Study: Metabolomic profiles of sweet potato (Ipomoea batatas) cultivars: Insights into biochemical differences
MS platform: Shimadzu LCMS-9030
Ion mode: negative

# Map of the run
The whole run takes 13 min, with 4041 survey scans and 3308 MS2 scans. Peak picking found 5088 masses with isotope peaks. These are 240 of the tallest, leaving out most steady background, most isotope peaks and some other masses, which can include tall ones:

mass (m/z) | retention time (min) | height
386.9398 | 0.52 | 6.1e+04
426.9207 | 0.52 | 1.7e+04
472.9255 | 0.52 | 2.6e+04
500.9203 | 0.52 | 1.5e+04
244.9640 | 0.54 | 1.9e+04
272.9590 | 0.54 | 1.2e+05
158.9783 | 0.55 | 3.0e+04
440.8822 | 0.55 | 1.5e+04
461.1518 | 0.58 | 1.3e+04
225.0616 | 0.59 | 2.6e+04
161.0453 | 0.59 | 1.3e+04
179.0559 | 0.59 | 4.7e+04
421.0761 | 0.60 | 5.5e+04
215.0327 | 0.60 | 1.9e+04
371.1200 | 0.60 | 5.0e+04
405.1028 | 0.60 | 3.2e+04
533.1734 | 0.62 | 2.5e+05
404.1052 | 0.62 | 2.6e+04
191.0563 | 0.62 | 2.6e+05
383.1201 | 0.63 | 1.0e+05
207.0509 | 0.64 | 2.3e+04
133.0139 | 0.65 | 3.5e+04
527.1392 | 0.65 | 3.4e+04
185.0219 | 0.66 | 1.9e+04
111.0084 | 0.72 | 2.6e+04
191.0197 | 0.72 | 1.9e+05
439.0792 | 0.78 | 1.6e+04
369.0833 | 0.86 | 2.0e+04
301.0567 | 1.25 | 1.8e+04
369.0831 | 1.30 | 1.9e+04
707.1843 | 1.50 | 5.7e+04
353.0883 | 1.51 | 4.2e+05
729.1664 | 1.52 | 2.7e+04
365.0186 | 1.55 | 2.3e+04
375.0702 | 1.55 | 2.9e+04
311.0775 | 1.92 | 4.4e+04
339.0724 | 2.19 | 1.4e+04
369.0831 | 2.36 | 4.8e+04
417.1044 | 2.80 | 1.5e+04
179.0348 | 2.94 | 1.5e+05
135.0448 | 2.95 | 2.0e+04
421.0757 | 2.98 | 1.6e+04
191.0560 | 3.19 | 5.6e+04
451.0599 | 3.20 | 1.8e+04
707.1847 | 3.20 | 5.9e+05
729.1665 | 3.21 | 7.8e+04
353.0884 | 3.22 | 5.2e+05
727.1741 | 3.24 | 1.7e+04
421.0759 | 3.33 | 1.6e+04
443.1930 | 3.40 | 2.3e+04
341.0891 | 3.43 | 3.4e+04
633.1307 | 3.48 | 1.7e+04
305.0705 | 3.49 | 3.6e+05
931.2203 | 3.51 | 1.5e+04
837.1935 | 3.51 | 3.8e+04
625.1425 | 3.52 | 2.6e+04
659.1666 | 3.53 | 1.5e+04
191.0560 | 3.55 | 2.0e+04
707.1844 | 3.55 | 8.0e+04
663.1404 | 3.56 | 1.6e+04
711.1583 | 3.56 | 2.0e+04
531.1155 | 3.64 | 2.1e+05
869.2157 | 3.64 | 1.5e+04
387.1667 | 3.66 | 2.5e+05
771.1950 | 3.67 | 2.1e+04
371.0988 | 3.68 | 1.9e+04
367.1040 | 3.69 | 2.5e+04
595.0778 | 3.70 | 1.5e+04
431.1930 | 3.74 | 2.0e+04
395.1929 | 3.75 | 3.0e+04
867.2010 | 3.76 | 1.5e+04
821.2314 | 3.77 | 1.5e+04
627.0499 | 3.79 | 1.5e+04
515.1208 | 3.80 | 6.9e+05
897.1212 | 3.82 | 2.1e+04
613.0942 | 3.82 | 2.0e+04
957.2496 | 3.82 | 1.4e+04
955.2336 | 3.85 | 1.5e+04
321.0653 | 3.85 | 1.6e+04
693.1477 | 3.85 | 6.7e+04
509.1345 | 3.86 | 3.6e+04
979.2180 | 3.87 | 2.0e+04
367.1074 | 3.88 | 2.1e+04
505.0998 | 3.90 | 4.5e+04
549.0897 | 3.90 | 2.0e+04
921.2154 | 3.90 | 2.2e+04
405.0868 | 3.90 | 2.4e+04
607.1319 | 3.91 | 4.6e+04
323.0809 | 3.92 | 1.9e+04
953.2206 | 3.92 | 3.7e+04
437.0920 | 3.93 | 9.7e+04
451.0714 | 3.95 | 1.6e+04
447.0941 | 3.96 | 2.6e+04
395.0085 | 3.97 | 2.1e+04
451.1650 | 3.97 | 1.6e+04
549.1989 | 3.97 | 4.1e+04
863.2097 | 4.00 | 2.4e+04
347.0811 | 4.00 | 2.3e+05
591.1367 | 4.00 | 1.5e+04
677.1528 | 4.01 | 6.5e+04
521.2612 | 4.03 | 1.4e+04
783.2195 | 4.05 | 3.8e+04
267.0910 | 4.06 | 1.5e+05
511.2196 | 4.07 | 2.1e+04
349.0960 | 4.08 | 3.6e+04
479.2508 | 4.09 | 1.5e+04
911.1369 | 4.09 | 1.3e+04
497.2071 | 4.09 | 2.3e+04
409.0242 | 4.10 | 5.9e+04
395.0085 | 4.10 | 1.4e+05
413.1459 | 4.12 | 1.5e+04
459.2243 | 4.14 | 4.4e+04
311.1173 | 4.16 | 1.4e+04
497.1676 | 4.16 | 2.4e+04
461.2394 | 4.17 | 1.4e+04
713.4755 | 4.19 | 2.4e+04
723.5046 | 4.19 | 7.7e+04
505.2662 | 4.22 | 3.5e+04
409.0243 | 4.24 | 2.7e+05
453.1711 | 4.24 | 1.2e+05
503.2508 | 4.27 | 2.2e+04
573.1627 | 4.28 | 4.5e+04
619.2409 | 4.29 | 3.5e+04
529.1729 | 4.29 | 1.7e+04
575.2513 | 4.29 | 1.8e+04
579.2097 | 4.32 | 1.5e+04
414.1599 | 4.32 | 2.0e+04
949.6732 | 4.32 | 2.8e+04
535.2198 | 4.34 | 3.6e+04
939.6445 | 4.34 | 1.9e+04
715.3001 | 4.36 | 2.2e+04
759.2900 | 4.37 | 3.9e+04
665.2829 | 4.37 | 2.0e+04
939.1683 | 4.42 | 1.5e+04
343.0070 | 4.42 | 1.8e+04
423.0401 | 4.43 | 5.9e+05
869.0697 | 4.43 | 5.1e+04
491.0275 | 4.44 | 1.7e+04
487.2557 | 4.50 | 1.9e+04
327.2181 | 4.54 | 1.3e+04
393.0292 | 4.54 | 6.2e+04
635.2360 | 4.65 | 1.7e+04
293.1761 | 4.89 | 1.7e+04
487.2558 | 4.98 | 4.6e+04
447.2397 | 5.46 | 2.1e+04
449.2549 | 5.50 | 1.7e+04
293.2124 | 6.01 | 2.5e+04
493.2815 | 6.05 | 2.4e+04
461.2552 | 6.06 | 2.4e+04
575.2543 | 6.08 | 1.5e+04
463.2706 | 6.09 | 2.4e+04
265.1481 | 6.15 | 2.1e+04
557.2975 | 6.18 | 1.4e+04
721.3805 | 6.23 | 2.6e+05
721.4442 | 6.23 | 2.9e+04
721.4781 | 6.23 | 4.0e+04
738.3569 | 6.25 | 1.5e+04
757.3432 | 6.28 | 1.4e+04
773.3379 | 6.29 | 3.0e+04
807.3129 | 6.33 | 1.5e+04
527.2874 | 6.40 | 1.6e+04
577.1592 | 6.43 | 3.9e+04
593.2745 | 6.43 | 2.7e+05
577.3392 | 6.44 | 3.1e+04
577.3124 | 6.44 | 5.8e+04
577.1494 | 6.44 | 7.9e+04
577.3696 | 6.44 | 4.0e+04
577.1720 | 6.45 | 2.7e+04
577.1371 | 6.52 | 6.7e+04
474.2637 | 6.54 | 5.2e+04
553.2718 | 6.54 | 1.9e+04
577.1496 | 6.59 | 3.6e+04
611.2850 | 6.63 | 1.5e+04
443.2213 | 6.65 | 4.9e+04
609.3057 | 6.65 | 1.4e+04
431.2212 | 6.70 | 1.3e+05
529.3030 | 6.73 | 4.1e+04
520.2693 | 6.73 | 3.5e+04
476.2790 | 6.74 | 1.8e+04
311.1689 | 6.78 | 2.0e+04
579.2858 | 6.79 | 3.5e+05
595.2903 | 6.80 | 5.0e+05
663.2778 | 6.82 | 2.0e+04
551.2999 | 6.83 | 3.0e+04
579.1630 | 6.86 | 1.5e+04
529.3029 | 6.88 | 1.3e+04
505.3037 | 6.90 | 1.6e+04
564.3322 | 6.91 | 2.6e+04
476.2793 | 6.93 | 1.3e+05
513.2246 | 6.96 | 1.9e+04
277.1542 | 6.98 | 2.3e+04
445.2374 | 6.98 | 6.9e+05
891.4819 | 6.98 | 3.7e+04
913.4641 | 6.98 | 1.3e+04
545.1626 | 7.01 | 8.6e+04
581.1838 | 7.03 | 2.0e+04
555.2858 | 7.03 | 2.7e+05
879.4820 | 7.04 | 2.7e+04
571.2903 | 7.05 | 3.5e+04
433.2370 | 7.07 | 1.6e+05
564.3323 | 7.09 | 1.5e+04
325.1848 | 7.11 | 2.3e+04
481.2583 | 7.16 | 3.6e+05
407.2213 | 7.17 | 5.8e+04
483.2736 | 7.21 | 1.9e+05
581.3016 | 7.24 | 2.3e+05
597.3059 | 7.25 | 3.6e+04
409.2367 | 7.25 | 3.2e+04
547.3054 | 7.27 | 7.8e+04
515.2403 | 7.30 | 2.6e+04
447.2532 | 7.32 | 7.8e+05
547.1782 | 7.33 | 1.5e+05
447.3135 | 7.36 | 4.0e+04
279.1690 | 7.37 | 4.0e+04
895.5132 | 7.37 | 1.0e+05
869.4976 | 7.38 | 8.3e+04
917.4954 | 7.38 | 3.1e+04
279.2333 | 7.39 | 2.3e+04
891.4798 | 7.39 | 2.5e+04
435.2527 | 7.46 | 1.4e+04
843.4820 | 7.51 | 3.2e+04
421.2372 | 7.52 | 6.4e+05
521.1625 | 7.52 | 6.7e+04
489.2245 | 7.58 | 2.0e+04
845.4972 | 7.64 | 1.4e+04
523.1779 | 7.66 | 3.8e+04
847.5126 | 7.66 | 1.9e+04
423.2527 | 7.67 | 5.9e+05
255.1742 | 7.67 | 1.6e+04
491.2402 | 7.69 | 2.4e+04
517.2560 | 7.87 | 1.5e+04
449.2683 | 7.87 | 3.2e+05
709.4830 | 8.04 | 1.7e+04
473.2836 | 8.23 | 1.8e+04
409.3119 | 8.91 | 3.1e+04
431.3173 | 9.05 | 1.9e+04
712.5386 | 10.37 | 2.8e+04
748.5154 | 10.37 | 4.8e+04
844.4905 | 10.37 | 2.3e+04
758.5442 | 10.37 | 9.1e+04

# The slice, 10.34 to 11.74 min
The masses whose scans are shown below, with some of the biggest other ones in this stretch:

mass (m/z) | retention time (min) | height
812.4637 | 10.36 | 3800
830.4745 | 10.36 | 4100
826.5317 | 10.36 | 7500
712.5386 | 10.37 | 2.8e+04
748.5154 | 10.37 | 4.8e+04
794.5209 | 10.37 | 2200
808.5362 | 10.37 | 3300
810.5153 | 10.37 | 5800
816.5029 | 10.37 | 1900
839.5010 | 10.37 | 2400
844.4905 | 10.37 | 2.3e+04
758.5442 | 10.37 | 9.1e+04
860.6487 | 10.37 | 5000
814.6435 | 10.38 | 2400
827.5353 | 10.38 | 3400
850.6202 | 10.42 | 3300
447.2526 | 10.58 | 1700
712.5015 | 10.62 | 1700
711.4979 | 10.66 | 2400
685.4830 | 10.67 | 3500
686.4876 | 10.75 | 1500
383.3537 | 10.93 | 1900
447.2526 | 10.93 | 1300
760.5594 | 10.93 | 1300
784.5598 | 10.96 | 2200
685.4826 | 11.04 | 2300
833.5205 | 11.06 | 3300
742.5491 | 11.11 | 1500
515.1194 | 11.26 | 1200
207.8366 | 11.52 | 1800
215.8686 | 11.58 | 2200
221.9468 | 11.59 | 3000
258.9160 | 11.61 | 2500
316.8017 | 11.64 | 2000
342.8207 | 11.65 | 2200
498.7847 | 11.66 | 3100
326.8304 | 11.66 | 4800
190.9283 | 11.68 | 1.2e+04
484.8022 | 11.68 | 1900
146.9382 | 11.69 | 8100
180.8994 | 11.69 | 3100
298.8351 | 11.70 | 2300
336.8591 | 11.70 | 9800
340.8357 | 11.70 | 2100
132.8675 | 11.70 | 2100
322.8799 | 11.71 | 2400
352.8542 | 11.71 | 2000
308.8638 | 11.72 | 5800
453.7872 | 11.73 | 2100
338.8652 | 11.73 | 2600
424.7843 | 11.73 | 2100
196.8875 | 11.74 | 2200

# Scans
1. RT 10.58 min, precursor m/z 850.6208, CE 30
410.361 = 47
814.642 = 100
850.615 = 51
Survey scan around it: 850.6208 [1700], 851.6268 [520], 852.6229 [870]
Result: A weak lead: HexCer 40:1;O4, C46H89NO10, [M+Cl]-. This ion alone may not settle the call.
Assigned peaks:
850.615 precursor
814.642 C46H88NO10-

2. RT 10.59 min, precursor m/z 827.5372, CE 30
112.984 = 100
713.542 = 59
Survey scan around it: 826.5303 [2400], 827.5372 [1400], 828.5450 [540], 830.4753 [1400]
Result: Best ion formula, uncertain: C50H77NaO6P-. This ion alone may not settle the call. Much of the strong signal is not assigned to this ion.

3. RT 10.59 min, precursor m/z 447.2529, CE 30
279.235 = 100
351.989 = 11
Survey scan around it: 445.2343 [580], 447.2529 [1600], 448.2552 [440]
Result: The ion is C22H40O7P-. A better scan would help confirm this.

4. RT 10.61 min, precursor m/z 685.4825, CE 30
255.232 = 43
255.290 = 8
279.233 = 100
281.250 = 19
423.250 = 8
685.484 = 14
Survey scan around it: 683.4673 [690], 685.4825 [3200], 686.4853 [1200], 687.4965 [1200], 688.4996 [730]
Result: C38H70O8P-; most likely C38H71O8P as [M-H]-. No structure assigned. Class: Glycerophospholipids. A better scan would help confirm this.
Assigned peaks:
685.484 precursor
423.250 C20H40O7P-
279.233 C18H31O2-
255.232 C16H31O2-
Candidates for C38H71O8P [M-H]-, with the chance of each:
CCCCCC=CCC=CCCCCCCCC(=O)OC(COC(=O)CCCCCCCCCCCCCCC)COP(=O)(O)OC, p=0.27
CCCCCC=CCC=CCCCCCCCC(=O)OCC(COP(=O)(O)OC)OC(=O)CCCCCCCCCCCCCCC (in silico), p=0.03
not listed, p=0.70

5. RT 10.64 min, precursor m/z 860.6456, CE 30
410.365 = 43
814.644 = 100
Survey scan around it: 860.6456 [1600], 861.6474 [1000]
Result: Comes out with scan 1, and the two masses fit one molecule, C46H89NO10, as [M+Cl]- there and [M+HCOO]- here. That would make the ion C47H90NO12-.

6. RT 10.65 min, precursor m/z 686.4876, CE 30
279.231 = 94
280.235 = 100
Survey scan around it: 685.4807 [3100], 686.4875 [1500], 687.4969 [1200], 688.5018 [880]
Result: The ion is C38H70O8P-. What was isolated is the M+1 isotope of that ion.

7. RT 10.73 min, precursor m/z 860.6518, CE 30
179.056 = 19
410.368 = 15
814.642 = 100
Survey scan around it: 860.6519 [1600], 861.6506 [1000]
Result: Appears at about the same time as scan 1, and together they fit one molecule, C46H89NO10, as [M+Cl]- there and [M+HCOO]- here. So this ion is probably C47H90NO12-.
Assigned peaks:
814.642 C46H88NO10-
179.056 C6H11O6-

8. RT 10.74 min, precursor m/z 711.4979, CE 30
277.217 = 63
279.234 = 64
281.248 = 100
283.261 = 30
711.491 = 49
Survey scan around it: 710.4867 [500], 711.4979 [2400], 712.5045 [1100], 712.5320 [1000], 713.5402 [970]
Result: C40H72O8P-; most likely C40H73O8P as [M-H]-. No structure assigned. Class: Glycerophospholipids.
Assigned peaks:
711.491 precursor
281.248 C18H33O2-
277.217 C18H29O2-

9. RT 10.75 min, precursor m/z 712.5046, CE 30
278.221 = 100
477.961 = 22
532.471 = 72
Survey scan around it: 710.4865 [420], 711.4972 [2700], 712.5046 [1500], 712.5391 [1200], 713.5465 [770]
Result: Best ion formula, uncertain: C40H72O8P-. What was isolated is the M+1 isotope of that ion.

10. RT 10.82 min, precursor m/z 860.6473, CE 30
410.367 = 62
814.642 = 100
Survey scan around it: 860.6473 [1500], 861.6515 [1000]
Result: This mass peaks at the same time as that of scan 1, and the two masses fit one molecule, C46H89NO10, as [M+Cl]- there and [M+HCOO]- here. The ion is then C47H90NO12-.
Assigned peaks:
814.642 C46H88NO10-

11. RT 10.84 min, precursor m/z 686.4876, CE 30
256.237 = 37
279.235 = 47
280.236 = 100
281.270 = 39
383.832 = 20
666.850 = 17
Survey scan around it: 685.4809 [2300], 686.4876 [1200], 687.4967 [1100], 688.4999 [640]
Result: The ion is C38H70O8P-. What was isolated is the M+1 isotope of that ion.

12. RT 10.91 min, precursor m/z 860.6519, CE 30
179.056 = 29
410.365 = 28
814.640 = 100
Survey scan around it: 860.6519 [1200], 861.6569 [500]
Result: This mass peaks at the same time as that of scan 1, and together they fit one molecule, C46H89NO10, as [M+Cl]- there and [M+HCOO]- here. The ion is then C47H90NO12-.
Assigned peaks:
814.640 C46H88NO10-
410.365 C25H48NO3-
179.056 C6H11O6-

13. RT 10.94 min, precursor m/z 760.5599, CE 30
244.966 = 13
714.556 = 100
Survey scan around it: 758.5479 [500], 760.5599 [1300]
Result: The ion is C41H78NO11-. A better scan would help confirm this.

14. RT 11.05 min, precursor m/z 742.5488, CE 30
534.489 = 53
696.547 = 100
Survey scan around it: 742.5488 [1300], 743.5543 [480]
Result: The ion is C41H76NO10-. A better scan would help confirm this.

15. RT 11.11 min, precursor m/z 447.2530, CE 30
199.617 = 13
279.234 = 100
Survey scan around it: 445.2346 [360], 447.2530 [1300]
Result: The ion is C22H40O7P-. A better scan would help confirm this.

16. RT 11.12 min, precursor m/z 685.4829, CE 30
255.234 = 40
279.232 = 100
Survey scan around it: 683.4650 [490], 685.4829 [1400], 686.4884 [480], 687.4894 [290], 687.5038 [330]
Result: C38H70O8P-; most likely C38H71O8P as [M-H]-. No structure assigned. Class: Glycerophospholipids.
Assigned peaks:
279.232 C18H31O2-
255.234 C16H31O2-

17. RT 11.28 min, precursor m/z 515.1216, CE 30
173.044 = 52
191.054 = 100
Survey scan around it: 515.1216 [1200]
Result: The ion is C25H23O12-. A better scan would help confirm this.

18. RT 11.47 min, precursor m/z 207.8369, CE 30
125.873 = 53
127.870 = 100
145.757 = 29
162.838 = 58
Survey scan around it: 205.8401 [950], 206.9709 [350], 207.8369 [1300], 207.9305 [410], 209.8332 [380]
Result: Likely inorganic or metal-containing ion.

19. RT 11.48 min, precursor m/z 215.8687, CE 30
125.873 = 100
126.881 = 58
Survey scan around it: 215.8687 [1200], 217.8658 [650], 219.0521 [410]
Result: Likely inorganic or metal-containing ion.

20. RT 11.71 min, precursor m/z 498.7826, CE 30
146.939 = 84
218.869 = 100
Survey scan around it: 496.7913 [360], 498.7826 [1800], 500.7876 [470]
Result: Likely inorganic or metal-containing ion. A better scan would help confirm this.

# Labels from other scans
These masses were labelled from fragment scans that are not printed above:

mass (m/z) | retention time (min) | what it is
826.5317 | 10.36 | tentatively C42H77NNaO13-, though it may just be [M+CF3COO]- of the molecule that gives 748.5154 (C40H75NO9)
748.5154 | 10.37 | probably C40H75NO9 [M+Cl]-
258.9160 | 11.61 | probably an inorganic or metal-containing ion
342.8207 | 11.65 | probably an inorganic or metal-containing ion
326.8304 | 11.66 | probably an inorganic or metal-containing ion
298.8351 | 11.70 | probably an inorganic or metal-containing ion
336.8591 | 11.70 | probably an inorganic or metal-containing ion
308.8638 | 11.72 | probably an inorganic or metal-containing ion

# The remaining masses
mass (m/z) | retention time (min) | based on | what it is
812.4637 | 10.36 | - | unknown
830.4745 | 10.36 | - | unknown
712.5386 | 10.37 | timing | probably [M-H]- of the molecule that gives 748.5154 (C40H75NO9)
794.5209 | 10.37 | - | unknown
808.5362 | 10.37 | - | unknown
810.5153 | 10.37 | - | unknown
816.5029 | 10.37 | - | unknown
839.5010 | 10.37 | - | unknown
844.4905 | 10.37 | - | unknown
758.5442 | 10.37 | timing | probably [M+HCOO]- of the molecule that gives 748.5154 (C40H75NO9)
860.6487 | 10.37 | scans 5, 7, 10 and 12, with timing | probably [M+HCOO]- of the molecule that gives 850.6202 (tentatively HexCer 40:1;O4)
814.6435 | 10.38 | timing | probably [M-H]- of the molecule that gives 850.6202 (tentatively HexCer 40:1;O4)
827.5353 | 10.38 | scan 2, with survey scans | probably an isotope peak of 826.5317, and not the ion that its scan alone suggests
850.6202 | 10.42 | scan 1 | tentatively HexCer 40:1;O4, C46H89NO10 [M+Cl]-
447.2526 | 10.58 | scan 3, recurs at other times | probably C22H40O7P- (perhaps background, or a peak's tail)
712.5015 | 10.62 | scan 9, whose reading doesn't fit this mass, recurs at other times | unknown (perhaps background, or a peak's tail)
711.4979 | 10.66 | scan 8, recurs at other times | probably C40H73O8P [M-H]- (perhaps background, or a peak's tail)
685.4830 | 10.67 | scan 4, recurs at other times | probably C38H71O8P [M-H]- (perhaps background, or a peak's tail)
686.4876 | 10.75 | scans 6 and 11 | perhaps an isotope peak of C38H70O8P-
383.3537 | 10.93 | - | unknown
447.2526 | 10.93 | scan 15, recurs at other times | probably C22H40O7P- (perhaps background, or a peak's tail)
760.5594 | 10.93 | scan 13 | probably C41H78NO11-
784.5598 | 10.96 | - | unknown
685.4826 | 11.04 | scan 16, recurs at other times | probably C38H71O8P [M-H]- (perhaps background, or a peak's tail)
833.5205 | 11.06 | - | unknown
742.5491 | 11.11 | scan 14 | probably C41H76NO10-
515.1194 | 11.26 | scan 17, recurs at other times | probably C25H23O12- (perhaps background, or a peak's tail)
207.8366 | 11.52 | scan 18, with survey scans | probably an isotope peak of 205.8397
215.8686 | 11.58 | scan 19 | probably an inorganic or metal-containing ion
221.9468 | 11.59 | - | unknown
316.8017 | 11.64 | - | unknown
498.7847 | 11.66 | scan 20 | probably an inorganic or metal-containing ion
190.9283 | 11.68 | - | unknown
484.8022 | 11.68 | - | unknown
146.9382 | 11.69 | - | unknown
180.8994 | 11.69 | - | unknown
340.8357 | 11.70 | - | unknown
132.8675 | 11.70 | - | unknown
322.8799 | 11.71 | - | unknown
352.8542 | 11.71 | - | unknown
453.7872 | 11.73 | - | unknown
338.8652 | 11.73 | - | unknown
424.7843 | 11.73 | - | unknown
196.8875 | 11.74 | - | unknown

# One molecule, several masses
- At 10.37 min, 3 masses probably come from one molecule, C40H75NO9: 748.5154 [M+Cl]-, 712.5386 [M-H]- and 758.5442 [M+HCOO]-.
- At 10.42 min, 3 masses probably come from one molecule, tentatively HexCer 40:1;O4 (C46H89NO10): 850.6202 [M+Cl]-, 814.6435 [M-H]- and 860.6487 [M+HCOO]-.